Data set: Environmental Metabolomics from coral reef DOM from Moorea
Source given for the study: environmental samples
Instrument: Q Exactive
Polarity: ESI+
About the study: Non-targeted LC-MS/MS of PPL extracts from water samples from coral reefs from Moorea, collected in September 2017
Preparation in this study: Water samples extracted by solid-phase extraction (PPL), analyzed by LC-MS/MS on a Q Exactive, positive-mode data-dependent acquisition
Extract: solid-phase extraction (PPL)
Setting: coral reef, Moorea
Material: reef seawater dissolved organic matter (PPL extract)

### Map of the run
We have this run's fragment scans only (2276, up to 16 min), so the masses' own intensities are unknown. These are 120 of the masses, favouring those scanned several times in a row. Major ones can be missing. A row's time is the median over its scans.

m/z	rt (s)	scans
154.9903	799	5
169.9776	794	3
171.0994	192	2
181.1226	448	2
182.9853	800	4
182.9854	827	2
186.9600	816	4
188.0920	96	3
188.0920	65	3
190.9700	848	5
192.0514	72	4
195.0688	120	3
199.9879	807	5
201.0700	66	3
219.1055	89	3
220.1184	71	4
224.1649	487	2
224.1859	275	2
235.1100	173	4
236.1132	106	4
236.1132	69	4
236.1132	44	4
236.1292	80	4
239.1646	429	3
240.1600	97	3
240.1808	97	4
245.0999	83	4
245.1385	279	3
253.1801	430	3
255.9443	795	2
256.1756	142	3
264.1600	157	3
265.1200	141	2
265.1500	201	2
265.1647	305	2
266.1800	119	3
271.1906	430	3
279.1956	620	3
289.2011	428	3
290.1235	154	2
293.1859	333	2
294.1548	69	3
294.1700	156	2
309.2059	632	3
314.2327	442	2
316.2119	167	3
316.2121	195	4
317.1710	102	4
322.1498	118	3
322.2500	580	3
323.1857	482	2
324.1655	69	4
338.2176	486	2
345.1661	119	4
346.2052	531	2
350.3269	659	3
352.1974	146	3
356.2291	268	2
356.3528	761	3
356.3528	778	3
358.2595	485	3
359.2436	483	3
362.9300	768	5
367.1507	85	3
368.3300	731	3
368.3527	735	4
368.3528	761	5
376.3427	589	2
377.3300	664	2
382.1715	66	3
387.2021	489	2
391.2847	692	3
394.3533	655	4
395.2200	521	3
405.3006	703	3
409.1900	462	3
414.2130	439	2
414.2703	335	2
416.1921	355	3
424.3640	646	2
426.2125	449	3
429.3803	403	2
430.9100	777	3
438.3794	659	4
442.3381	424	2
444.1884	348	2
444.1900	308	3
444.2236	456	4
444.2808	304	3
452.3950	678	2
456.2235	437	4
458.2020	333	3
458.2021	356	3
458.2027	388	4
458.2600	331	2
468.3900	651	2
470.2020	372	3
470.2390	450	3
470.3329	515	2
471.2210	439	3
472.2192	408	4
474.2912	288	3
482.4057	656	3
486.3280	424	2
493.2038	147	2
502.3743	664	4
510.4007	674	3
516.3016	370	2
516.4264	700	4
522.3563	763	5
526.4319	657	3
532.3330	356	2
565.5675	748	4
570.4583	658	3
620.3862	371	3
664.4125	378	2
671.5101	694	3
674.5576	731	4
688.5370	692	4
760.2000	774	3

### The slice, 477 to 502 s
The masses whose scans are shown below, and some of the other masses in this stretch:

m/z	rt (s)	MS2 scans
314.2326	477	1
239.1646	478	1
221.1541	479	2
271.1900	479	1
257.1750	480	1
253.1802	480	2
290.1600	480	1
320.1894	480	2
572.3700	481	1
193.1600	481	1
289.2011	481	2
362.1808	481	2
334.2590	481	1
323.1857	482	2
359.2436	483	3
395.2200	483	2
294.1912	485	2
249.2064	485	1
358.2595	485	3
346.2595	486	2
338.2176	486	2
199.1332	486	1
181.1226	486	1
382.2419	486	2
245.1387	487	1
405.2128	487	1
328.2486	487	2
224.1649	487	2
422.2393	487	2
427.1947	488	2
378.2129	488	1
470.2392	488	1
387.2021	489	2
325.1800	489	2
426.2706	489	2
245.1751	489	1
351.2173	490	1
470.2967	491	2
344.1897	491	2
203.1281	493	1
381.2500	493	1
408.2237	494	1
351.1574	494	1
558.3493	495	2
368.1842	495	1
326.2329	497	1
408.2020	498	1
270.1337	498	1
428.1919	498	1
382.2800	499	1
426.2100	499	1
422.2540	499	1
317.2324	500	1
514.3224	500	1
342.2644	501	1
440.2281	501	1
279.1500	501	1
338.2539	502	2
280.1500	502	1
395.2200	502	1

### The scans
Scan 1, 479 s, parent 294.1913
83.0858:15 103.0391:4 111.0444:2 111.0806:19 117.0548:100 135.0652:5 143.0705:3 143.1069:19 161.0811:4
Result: C13H28NO6+; most likely C13H24O6 as [M+NH4]+. No structure assigned. Estimated probability 0.84.
Assigned peaks: 83.0858: C6H11+; 111.0806: C7H11O+; 117.0548: C5H9O3+ (C8H19NO3 lost); 135.0652: C5H11O4+ (C8H17NO2 lost); 143.1069: C8H15O2+ (C5H13NO4 lost)

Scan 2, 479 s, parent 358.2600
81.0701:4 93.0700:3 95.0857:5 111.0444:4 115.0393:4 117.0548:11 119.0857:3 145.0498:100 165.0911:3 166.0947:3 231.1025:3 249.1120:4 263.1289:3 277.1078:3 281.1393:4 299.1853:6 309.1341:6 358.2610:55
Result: Ion formula probably C19H36NO5+. This scan alone may not settle the call. Estimated probability 0.89.
Assigned peaks: 81.0701: C6H9+; 95.0857: C7H11+; 115.0393: C5H7O3+; 117.0548: C5H9O3+; 145.0498: C6H9O4+; 299.1853: C16H27O5+ (C3H9N lost); 358.2610: C19H36NO5+ (precursor)

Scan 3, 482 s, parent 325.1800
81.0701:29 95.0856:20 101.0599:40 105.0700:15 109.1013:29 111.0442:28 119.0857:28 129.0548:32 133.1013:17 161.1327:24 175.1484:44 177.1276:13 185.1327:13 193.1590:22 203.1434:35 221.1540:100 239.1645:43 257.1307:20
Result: Ion formula probably C21H25O3+. This scan alone may not settle the call. Estimated probability 0.88.
Assigned peaks: 81.0701: C6H9+; 95.0856: C7H11+; 101.0599: C5H9O2+; 105.0700: C8H9+; 109.1013: C8H13+; 111.0442: C6H7O2+; 119.0857: C9H11+; 129.0548: C6H9O3+ (C15H16 lost); 133.1013: C10H13+ (C11H12O3 lost); 161.1327: C12H17+ (C9H8O3 lost); 175.1484: C13H19+ (C8H6O3 lost); 177.1276: C12H17O+ (C9H8O2 lost); 185.1327: C14H17+ (C7H8O3 lost); 193.1590: C13H21O+ (C8H4O2 lost); 203.1434: C14H19O+ (C7H6O2 lost); 221.1540: C14H21O2+ (C7H4O lost)

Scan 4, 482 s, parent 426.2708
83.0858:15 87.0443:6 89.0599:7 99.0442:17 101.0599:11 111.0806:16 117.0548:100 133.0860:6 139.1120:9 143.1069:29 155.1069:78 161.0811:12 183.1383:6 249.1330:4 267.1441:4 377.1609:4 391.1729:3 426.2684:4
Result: C19H40NO9+; most likely C19H36O9 as [M+NH4]+. No structure assigned. Estimated probability 0.95.
Assigned peaks: 83.0858: C6H11+; 87.0443: C4H7O2+; 89.0599: C4H9O2+; 99.0442: C5H7O2+; 101.0599: C5H9O2+; 111.0806: C7H11O+; 117.0548: C5H9O3+; 133.0860: C6H13O3+; 139.1120: C9H15O+; 143.1069: C8H15O2+; 155.1069: C9H15O2+; 161.0811: C7H13O4+; 183.1383: C11H19O2+; 267.1441: C11H23O7+ (C8H17NO2 lost); 426.2684: C19H40NO9+ (precursor)
Possible structures for C19H36O9 [M+NH4]+ (probability): COC(=O)CCCCCCOCCOCCOCCOCCOCC(=O)OC (in silico), p=0.11; other, p=0.89

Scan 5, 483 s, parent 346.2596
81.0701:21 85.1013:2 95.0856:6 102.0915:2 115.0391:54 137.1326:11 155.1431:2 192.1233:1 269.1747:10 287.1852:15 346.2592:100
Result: Ion formula probably C18H36NO5+. Estimated probability 0.69.
Assigned peaks: 81.0701: C6H9+; 95.0856: C7H11+; 115.0391: C5H7O3+; 137.1326: C10H17+; 269.1747: C15H25O4+; 287.1852: C15H27O5+ (C3H9N lost); 346.2592: C18H36NO5+ (precursor)

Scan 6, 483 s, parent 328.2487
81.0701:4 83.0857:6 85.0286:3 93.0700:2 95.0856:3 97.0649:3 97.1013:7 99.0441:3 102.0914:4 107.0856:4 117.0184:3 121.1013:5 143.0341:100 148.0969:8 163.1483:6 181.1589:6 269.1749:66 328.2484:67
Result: Composition C18H34NO4+; not identified further. Estimated probability 0.99.
Assigned peaks: 83.0857: C6H11+; 97.1013: C7H13+; 102.0914: C5H12NO+; 121.1013: C9H13+; 143.0341: C6H7O4+ (C12H27N lost); 148.0969: C6H14NO3+ (C12H20O lost); 163.1483: C12H19+ (C6H15NO4 lost); 181.1589: C12H21O+ (C6H13NO3 lost); 269.1749: C15H25O4+ (C3H9N lost); 328.2484: C18H34NO4+ (precursor)

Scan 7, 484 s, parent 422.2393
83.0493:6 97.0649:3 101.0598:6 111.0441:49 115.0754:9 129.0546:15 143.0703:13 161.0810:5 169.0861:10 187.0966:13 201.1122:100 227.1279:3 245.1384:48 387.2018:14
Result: C19H36NO9+; most likely C19H32O9 as [M+NH4]+. No structure assigned. Estimated probability 0.98.
Assigned peaks: 83.0493: C5H7O+; 101.0598: C5H9O2+; 111.0441: C6H7O2+; 115.0754: C6H11O2+; 129.0546: C6H9O3+; 143.0703: C7H11O3+; 161.0810: C7H13O4+; 169.0861: C9H13O3+; 187.0966: C9H15O4+; 201.1122: C10H17O4+; 245.1384: C12H21O5+ (C7H15NO4 lost); 387.2018: C19H31O8+ (H2O + NH3 lost)

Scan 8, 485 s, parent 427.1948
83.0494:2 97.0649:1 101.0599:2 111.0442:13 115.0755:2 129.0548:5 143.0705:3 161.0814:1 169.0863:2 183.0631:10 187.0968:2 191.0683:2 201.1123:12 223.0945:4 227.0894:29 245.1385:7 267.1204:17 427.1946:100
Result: Comes out with scan 7, and the two masses fit one molecule, C19H32O9, as [M+NH4]+ there and [M+Na]+ here. So this ion is probably C19H32NaO9+.
Assigned peaks: 83.0494: C5H7O+; 101.0599: C5H9O2+; 111.0442: C6H7O2+; 115.0755: C6H11O2+; 129.0548: C6H9O3+; 143.0705: C7H11O3+; 161.0814: C7H13O4+; 169.0863: C9H13O3+; 183.0631: C7H12NaO4+; 187.0968: C9H15O4+; 191.0683: C9H12NaO3+; 201.1123: C10H17O4+; 223.0945: C10H16NaO4+; 227.0894: C9H16NaO5+; 245.1385: C12H21O5+ (C7H11NaO4 lost); 267.1204: C12H20NaO5+ (C7H12O4 lost); 427.1946: C19H32NaO9+ (precursor)

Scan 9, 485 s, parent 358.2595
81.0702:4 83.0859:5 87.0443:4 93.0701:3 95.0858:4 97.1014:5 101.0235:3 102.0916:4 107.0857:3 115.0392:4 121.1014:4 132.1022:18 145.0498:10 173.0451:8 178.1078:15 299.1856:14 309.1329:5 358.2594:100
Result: Composition C19H36NO5+; not identified further. Estimated probability 0.94.
Assigned peaks: 81.0702: C6H9+; 83.0859: C6H11+; 87.0443: C4H7O2+; 93.0701: C7H9+; 95.0858: C7H11+; 97.1014: C7H13+; 101.0235: C4H5O3+; 102.0916: C5H12NO+; 107.0857: C8H11+; 115.0392: C5H7O3+; 121.1014: C9H13+; 132.1022: C6H14NO2+; 145.0498: C6H9O4+; 173.0451: C7H9O5+ (C12H27N lost); 178.1078: C7H16NO4+ (C12H20O lost); 299.1856: C16H27O5+ (C3H9N lost); 358.2594: C19H36NO5+ (precursor)

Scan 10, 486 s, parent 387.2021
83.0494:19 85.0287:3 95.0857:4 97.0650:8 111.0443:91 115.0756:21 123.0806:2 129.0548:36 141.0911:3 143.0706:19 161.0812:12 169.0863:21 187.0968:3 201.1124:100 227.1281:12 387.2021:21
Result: Appears at about the same time as scan 7, and the two masses fit one molecule, C19H32O9, as [M+NH4]+ there and [M+H-H2O]+ here. So this ion is probably C19H31O8+.
Assigned peaks: 83.0494: C5H7O+; 95.0857: C7H11+; 97.0650: C6H9O+; 111.0443: C6H7O2+; 115.0756: C6H11O2+; 129.0548: C6H9O3+; 143.0706: C7H11O3+; 161.0812: C7H13O4+; 169.0863: C9H13O3+; 201.1124: C10H17O4+ (C9H14O4 lost); 227.1281: C12H19O4+ (C7H12O4 lost); 387.2021: C19H31O8+ (precursor)

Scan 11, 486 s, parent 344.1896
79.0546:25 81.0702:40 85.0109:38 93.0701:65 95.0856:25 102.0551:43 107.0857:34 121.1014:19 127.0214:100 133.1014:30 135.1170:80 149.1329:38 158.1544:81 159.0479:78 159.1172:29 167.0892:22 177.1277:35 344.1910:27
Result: Ion formula probably C17H30NO4S+. Estimated probability 0.56.
Assigned peaks: 79.0546: C6H7+; 81.0702: C6H9+; 85.0109: C4H5S+; 93.0701: C7H9+; 95.0856: C7H11+; 102.0551: C4H8NO2+; 107.0857: C8H11+; 121.1014: C9H13+; 127.0214: C6H7OS+; 133.1014: C10H13+; 135.1170: C10H15+; 149.1329: C11H17+ (C6H13NO4S lost); 158.1544: C9H20NO+ (C8H10O3S lost); 159.0479: C7H11O2S+ (C10H19NO2 lost); 159.1172: C12H15+; 167.0892: C10H15S+ (C7H15NO4 lost); 177.1277: C12H17O+ (C5H13NO3S lost); 344.1910: C17H30NO4S+ (precursor)

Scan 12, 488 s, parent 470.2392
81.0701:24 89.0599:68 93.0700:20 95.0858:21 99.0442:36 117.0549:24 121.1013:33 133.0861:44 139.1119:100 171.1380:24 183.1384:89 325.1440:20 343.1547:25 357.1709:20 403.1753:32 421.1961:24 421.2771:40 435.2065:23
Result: C23H36NO9+; most likely C23H32O9 as [M+NH4]+. No structure assigned. Estimated probability 0.75.
Assigned peaks: 81.0701: C6H9+; 89.0599: C4H9O2+; 93.0700: C7H9+; 95.0858: C7H11+; 99.0442: C5H7O2+; 117.0549: C5H9O3+; 121.1013: C9H13+; 133.0861: C6H13O3+; 139.1119: C9H15O+; 171.1380: C10H19O2+; 183.1384: C11H19O2+; 325.1440: C20H21O4+; 343.1547: C20H23O5+; 357.1709: C21H25O5+; 403.1753: C22H27O7+

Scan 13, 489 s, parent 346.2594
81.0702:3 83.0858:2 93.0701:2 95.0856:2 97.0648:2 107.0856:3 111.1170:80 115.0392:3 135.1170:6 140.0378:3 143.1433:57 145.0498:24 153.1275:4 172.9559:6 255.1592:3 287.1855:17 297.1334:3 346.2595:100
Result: Ion formula probably C18H36NO5+. Estimated probability 0.79.
Assigned peaks: 111.1170: C8H15+; 135.1170: C10H15+; 143.1433: C9H19O+; 145.0498: C6H9O4+; 153.1275: C10H17O+ (C8H19NO4 lost); 287.1855: C15H27O5+ (C3H9N lost); 346.2595: C18H36NO5+ (precursor)

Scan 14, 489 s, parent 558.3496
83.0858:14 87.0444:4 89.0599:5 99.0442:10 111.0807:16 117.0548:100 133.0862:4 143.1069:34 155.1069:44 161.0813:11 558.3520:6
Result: C25H52NO12+; most likely C25H48O12 as [M+NH4]+. No structure assigned. Estimated probability 0.98. Class: Carboxylic acids and derivatives.
Assigned peaks: 83.0858: C6H11+; 89.0599: C4H9O2+; 99.0442: C5H7O2+; 111.0807: C7H11O+; 117.0548: C5H9O3+; 133.0862: C6H13O3+; 143.1069: C8H15O2+; 155.1069: C9H15O2+; 161.0813: C7H13O4+; 558.3520: C25H52NO12+ (precursor)

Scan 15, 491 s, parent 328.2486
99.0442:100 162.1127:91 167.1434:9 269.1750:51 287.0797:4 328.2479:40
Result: Composition C18H34NO4+; not identified further. Estimated probability 0.99.
Assigned peaks: 99.0442: C5H7O2+; 162.1127: C7H16NO3+ (C11H18O lost); 167.1434: C11H19O+ (C7H15NO3 lost); 269.1750: C15H25O4+ (C3H9N lost); 328.2479: C18H34NO4+ (precursor)

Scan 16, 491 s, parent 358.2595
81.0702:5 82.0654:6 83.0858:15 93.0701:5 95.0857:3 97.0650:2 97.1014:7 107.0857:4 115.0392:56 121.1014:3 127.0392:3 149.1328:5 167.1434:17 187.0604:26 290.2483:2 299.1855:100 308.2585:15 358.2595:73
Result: Composition C19H36NO5+; not identified further. Estimated probability 0.93.
Assigned peaks: 81.0702: C6H9+; 82.0654: C5H8N+; 83.0858: C6H11+; 93.0701: C7H9+; 97.1014: C7H13+; 107.0857: C8H11+; 115.0392: C5H7O3+; 149.1328: C11H17+; 167.1434: C11H19O+ (C8H17NO4 lost); 187.0604: C8H11O5+ (C11H25N lost); 299.1855: C16H27O5+ (C3H9N lost); 358.2595: C19H36NO5+ (precursor)

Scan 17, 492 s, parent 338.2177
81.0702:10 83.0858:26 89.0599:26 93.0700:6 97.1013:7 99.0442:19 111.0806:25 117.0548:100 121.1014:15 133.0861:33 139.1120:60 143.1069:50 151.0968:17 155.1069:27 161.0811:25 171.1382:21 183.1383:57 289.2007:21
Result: C15H32NO7+; most likely C15H28O7 as [M+NH4]+. No structure assigned. Estimated probability 0.87.
Assigned peaks: 81.0702: C6H9+; 83.0858: C6H11+; 89.0599: C4H9O2+; 93.0700: C7H9+; 97.1013: C7H13+; 99.0442: C5H7O2+; 111.0806: C7H11O+; 117.0548: C5H9O3+; 121.1014: C9H13+; 133.0861: C6H13O3+; 139.1120: C9H15O+; 143.1069: C8H15O2+ (C7H17NO5 lost); 151.0968: C6H15O4+ (C9H17NO3 lost); 155.1069: C9H15O2+; 161.0811: C7H13O4+ (C8H19NO3 lost); 171.1382: C10H19O2+ (C5H13NO5 lost); 183.1383: C11H19O2+

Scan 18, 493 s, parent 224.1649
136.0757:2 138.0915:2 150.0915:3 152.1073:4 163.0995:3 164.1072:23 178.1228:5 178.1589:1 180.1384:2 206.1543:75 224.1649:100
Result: C13H22NO2+; most likely C13H21NO2 as [M+H]+. No structure assigned. Estimated probability 0.86.
Assigned peaks: 152.1073: C9H14NO+ (C4H8O lost); 164.1072: C10H14NO+ (C3H8O lost); 178.1228: C11H16NO+ (C2H6O lost); 206.1543: C13H20NO+ (H2O lost); 224.1649: C13H22NO2+ (precursor)

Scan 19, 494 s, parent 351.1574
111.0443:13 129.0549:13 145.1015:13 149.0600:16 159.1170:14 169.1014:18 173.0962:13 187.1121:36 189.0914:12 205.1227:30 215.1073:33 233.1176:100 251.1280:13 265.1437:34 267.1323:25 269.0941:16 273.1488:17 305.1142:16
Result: Reads as calcium adduct ion (CaC13H29NO7+). Estimated probability 0.53.

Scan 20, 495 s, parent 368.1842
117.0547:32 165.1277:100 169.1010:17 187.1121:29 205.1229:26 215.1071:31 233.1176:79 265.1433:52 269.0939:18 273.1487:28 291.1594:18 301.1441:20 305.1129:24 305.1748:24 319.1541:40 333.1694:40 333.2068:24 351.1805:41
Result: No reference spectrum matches. Formula: undetermined. Fragments with one fitting formula: 169.1010 C13H13+, 165.1277 C11H17O+, 117.0547 C5H9O3+.

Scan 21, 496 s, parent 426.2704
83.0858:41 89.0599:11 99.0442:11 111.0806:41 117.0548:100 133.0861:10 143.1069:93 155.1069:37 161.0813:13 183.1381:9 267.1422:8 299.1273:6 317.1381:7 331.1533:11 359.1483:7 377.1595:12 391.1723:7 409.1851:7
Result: C19H40NO9+; most likely C19H36O9 as [M+NH4]+. No structure assigned. Estimated probability 0.98.
Assigned peaks: 83.0858: C6H11+; 89.0599: C4H9O2+; 99.0442: C5H7O2+; 111.0806: C7H11O+; 117.0548: C5H9O3+; 133.0861: C6H13O3+; 143.1069: C8H15O2+; 155.1069: C9H15O2+; 161.0813: C7H13O4+; 183.1381: C11H19O2+

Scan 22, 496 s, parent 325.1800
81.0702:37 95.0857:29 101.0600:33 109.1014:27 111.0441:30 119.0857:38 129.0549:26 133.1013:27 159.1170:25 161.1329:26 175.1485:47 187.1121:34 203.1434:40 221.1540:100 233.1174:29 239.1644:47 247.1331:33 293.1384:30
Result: Ion formula probably C21H25O3+. This scan alone may not settle the call. Estimated probability 0.89.
Assigned peaks: 81.0702: C6H9+; 95.0857: C7H11+; 101.0600: C5H9O2+; 109.1014: C8H13+; 111.0441: C6H7O2+; 119.0857: C9H11+; 129.0549: C6H9O3+ (C15H16 lost); 133.1013: C10H13+ (C11H12O3 lost); 159.1170: C12H15+ (C9H10O3 lost); 161.1329: C12H17+ (C9H8O3 lost); 175.1485: C13H19+ (C8H6O3 lost); 187.1121: C13H15O+ (C8H10O2 lost); 203.1434: C14H19O+ (C7H6O2 lost); 221.1540: C14H21O2+ (C7H4O lost); 233.1174: C14H17O3+ (C7H8 lost); 247.1331: C15H19O3+ (C6H6 lost)

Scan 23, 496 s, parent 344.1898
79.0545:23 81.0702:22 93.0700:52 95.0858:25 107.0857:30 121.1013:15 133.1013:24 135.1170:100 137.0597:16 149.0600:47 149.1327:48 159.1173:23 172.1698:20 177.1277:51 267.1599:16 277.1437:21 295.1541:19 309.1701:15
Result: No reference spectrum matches. Ranked ion formulas (unconfirmed): C17H30NO4S+, score 0.64. Top candidate: [M+H]+ of C17H29NO4S. Assuming C17H30NO4S+: fragment formulas: 267.1599 C15H23O4+, 177.1277 C12H17O+, 172.1698 C10H22NO+, 159.1173 C12H15+, 149.1327 C11H17+, 149.0600 C9H9O2+, 137.0597 C8H9O2+, 135.1170 C10H15+, 133.1013 C10H13+, 121.1013 C9H13+, 107.0857 C8H11+, 95.0858 C7H11+, 93.0700 C7H9+, 81.0702 C6H9+, 79.0545 C6H7+.

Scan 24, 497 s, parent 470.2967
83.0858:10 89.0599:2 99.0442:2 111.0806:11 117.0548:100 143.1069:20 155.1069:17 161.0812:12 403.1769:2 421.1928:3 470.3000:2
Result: C21H44NO10+; most likely C21H40O10 as [M+NH4]+. No structure assigned. Estimated probability 0.98.
Assigned peaks: 83.0858: C6H11+; 111.0806: C7H11O+; 117.0548: C5H9O3+; 143.1069: C8H15O2+; 155.1069: C9H15O2+; 161.0812: C7H13O4+; 470.3000: C21H44NO10+ (precursor)
Possible structures for C21H40O10 [M+NH4]+ (probability): COC(=O)CCCCCCOCCOCCOCCOCCOCCOCC(=O)OC (in silico), p=0.10; other, p=0.90

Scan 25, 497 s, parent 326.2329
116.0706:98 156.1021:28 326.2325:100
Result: C18H32NO4+; most likely C18H31NO4 as [M+H]+. No structure assigned. Estimated probability 0.77.
Assigned peaks: 116.0706: C5H10NO2+; 156.1021: C8H14NO2+ (C10H18O2 lost); 326.2325: C18H32NO4+ (precursor)

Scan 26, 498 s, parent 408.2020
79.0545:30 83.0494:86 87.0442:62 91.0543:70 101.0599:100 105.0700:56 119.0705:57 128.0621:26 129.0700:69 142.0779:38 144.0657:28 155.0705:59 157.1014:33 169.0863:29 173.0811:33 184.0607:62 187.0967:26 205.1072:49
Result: Composition C21H30NO7+; not identified further. Estimated probability 0.99.
Assigned peaks: 79.0545: C6H7+; 83.0494: C5H7O+; 87.0442: C4H7O2+; 91.0543: C7H7+; 101.0599: C5H9O2+; 105.0700: C8H9+; 119.0705: C5H11O3+; 128.0621: C10H8+•; 129.0700: C10H9+; 142.0779: C11H10+•; 155.0705: C8H11O3+; 157.1014: C12H13+; 169.0863: C9H13O3+; 173.0811: C8H13O4+; 184.0607: C8H10NO4+; 187.0967: C9H15O4+; 205.1072: C9H17O5+

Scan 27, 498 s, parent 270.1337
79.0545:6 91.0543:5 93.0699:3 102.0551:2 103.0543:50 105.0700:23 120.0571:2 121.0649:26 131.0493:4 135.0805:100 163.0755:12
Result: Composition C13H20NO5+; not identified further. Estimated probability 1.00.
Assigned peaks: 79.0545: C6H7+ (C7H13NO5 lost); 91.0543: C7H7+ (C6H13NO5 lost); 103.0543: C8H7+ (C5H13NO5 lost); 105.0700: C8H9+ (C5H11NO5 lost); 121.0649: C8H9O+ (C5H11NO4 lost); 135.0805: C9H11O+ (C4H9NO4 lost); 163.0755: C10H11O2+ (C3H9NO3 lost)

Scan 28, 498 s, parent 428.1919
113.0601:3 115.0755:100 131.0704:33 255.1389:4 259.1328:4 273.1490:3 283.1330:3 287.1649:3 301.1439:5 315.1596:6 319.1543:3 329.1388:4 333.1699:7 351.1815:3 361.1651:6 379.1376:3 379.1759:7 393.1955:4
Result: Ion formula probably C20H30NO9+. This spectrum alone may not be enough to confirm it. Estimated probability 0.60.
Assigned peaks: 115.0755: C6H11O2+; 131.0704: C6H11O3+; 301.1439: C18H21O4+; 315.1596: C19H23O4+; 333.1699: C19H25O5+ (CH5NO4 lost)

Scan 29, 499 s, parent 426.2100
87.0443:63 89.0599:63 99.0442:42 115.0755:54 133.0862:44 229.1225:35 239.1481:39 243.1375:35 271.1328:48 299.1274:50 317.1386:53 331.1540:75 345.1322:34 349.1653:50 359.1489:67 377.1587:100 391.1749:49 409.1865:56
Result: Ion formula probably C19H33NNaO8+. This ion alone may not settle the call. Estimated probability 0.66.
Assigned peaks: 87.0443: C4H7O2+; 89.0599: C4H9O2+; 99.0442: C5H7O2+; 115.0755: C6H11O2+; 133.0862: C6H13O3+; 229.1225: C15H17O2+; 243.1375: C16H19O2+; 271.1328: C17H19O3+; 299.1274: C18H19O4+; 317.1386: C18H21O5+; 331.1540: C19H23O5+; 349.1653: C19H25O6+

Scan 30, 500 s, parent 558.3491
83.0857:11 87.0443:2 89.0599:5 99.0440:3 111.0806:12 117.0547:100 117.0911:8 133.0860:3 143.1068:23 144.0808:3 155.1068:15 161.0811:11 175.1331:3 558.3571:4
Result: C25H52NO12+; most likely C25H48O12 as [M+NH4]+. No structure assigned. Estimated probability 0.98.
Assigned peaks: 83.0857: C6H11+; 89.0599: C4H9O2+; 111.0806: C7H11O+; 117.0547: C5H9O3+; 117.0911: C6H13O2+; 143.1068: C8H15O2+; 155.1068: C9H15O2+; 161.0811: C7H13O4+

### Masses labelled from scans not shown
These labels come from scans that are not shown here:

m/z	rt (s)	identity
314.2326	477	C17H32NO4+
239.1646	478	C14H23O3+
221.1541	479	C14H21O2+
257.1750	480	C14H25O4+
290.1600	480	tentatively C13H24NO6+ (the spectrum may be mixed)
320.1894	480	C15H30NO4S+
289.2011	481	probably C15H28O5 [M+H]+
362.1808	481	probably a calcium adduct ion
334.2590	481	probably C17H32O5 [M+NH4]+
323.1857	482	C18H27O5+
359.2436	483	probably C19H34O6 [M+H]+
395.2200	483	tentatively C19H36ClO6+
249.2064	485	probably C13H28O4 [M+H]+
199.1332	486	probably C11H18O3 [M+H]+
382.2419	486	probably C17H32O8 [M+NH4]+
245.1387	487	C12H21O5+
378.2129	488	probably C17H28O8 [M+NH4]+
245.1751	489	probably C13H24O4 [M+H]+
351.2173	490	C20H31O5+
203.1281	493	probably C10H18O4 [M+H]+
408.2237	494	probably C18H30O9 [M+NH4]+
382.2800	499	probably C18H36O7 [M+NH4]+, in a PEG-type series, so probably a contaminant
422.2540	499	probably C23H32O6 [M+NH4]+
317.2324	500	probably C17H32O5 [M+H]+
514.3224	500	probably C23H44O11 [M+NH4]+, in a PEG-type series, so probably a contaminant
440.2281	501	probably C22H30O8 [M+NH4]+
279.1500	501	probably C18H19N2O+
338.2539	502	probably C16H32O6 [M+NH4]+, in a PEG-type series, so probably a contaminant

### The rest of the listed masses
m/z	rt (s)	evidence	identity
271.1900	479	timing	probably [M+H-H2O]+ of the molecule that gives 289.2011 (C15H28O5)
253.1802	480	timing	probably [M+H-2H2O]+ of the molecule that gives 289.2011 (C15H28O5)
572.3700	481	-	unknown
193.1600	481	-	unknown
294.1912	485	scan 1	probably C13H24O6 [M+NH4]+, in a PEG-type series, so probably a contaminant
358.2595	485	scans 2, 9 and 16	tentatively C19H36NO5+
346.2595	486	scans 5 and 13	tentatively C18H36NO5+
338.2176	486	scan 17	probably C15H28O7 [M+NH4]+, in a PEG-type series, so probably a contaminant
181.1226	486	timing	probably [M+H-H2O]+ of the molecule that gives 199.1332 (C11H18O3)
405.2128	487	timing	probably [M+H]+ of the molecule that gives 422.2393 (C19H32O9)
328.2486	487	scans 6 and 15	C18H34NO4+
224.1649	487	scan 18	probably C13H21NO2 [M+H]+
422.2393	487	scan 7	probably C19H32O9 [M+NH4]+
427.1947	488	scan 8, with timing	probably [M+Na]+ of the molecule that gives 422.2393 (C19H32O9)
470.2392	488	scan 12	probably C23H32O9 [M+NH4]+
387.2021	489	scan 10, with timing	probably [M+H-H2O]+ of the molecule that gives 422.2393 (C19H32O9)
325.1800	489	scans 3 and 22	tentatively C21H25O3+
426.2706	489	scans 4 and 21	probably C19H36O9 [M+NH4]+, in a PEG-type series, so probably a contaminant
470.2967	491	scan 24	probably C21H40O10 [M+NH4]+, in a PEG-type series, so probably a contaminant
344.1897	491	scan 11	tentatively C17H30NO4S+
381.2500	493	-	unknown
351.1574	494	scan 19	probably a calcium adduct ion
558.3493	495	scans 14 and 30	probably C25H48O12 [M+NH4]+, in a PEG-type series, so probably a contaminant
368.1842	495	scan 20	unknown
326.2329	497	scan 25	probably C18H31NO4 [M+H]+
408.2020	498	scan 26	C21H30NO7+
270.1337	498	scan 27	C13H20NO5+
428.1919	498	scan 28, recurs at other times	tentatively C20H30NO9+ (perhaps background, or a peak's tail)
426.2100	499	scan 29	tentatively C19H33NNaO8+
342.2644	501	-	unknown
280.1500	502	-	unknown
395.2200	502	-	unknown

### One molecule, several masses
- At 481 s, 3 masses probably come from one molecule, C15H28O5: 289.2011 [M+H]+, 271.1900 [M+H-H2O]+ and 253.1802 [M+H-2H2O]+.
- At 486 s, 2 masses probably come from one molecule, C11H18O3: 199.1332 [M+H]+ and 181.1226 [M+H-H2O]+.
- At 487 s, 4 masses probably come from one molecule, C19H32O9: 422.2393 [M+NH4]+, 405.2128 [M+H]+, 427.1947 [M+Na]+ and 387.2021 [M+H-H2O]+.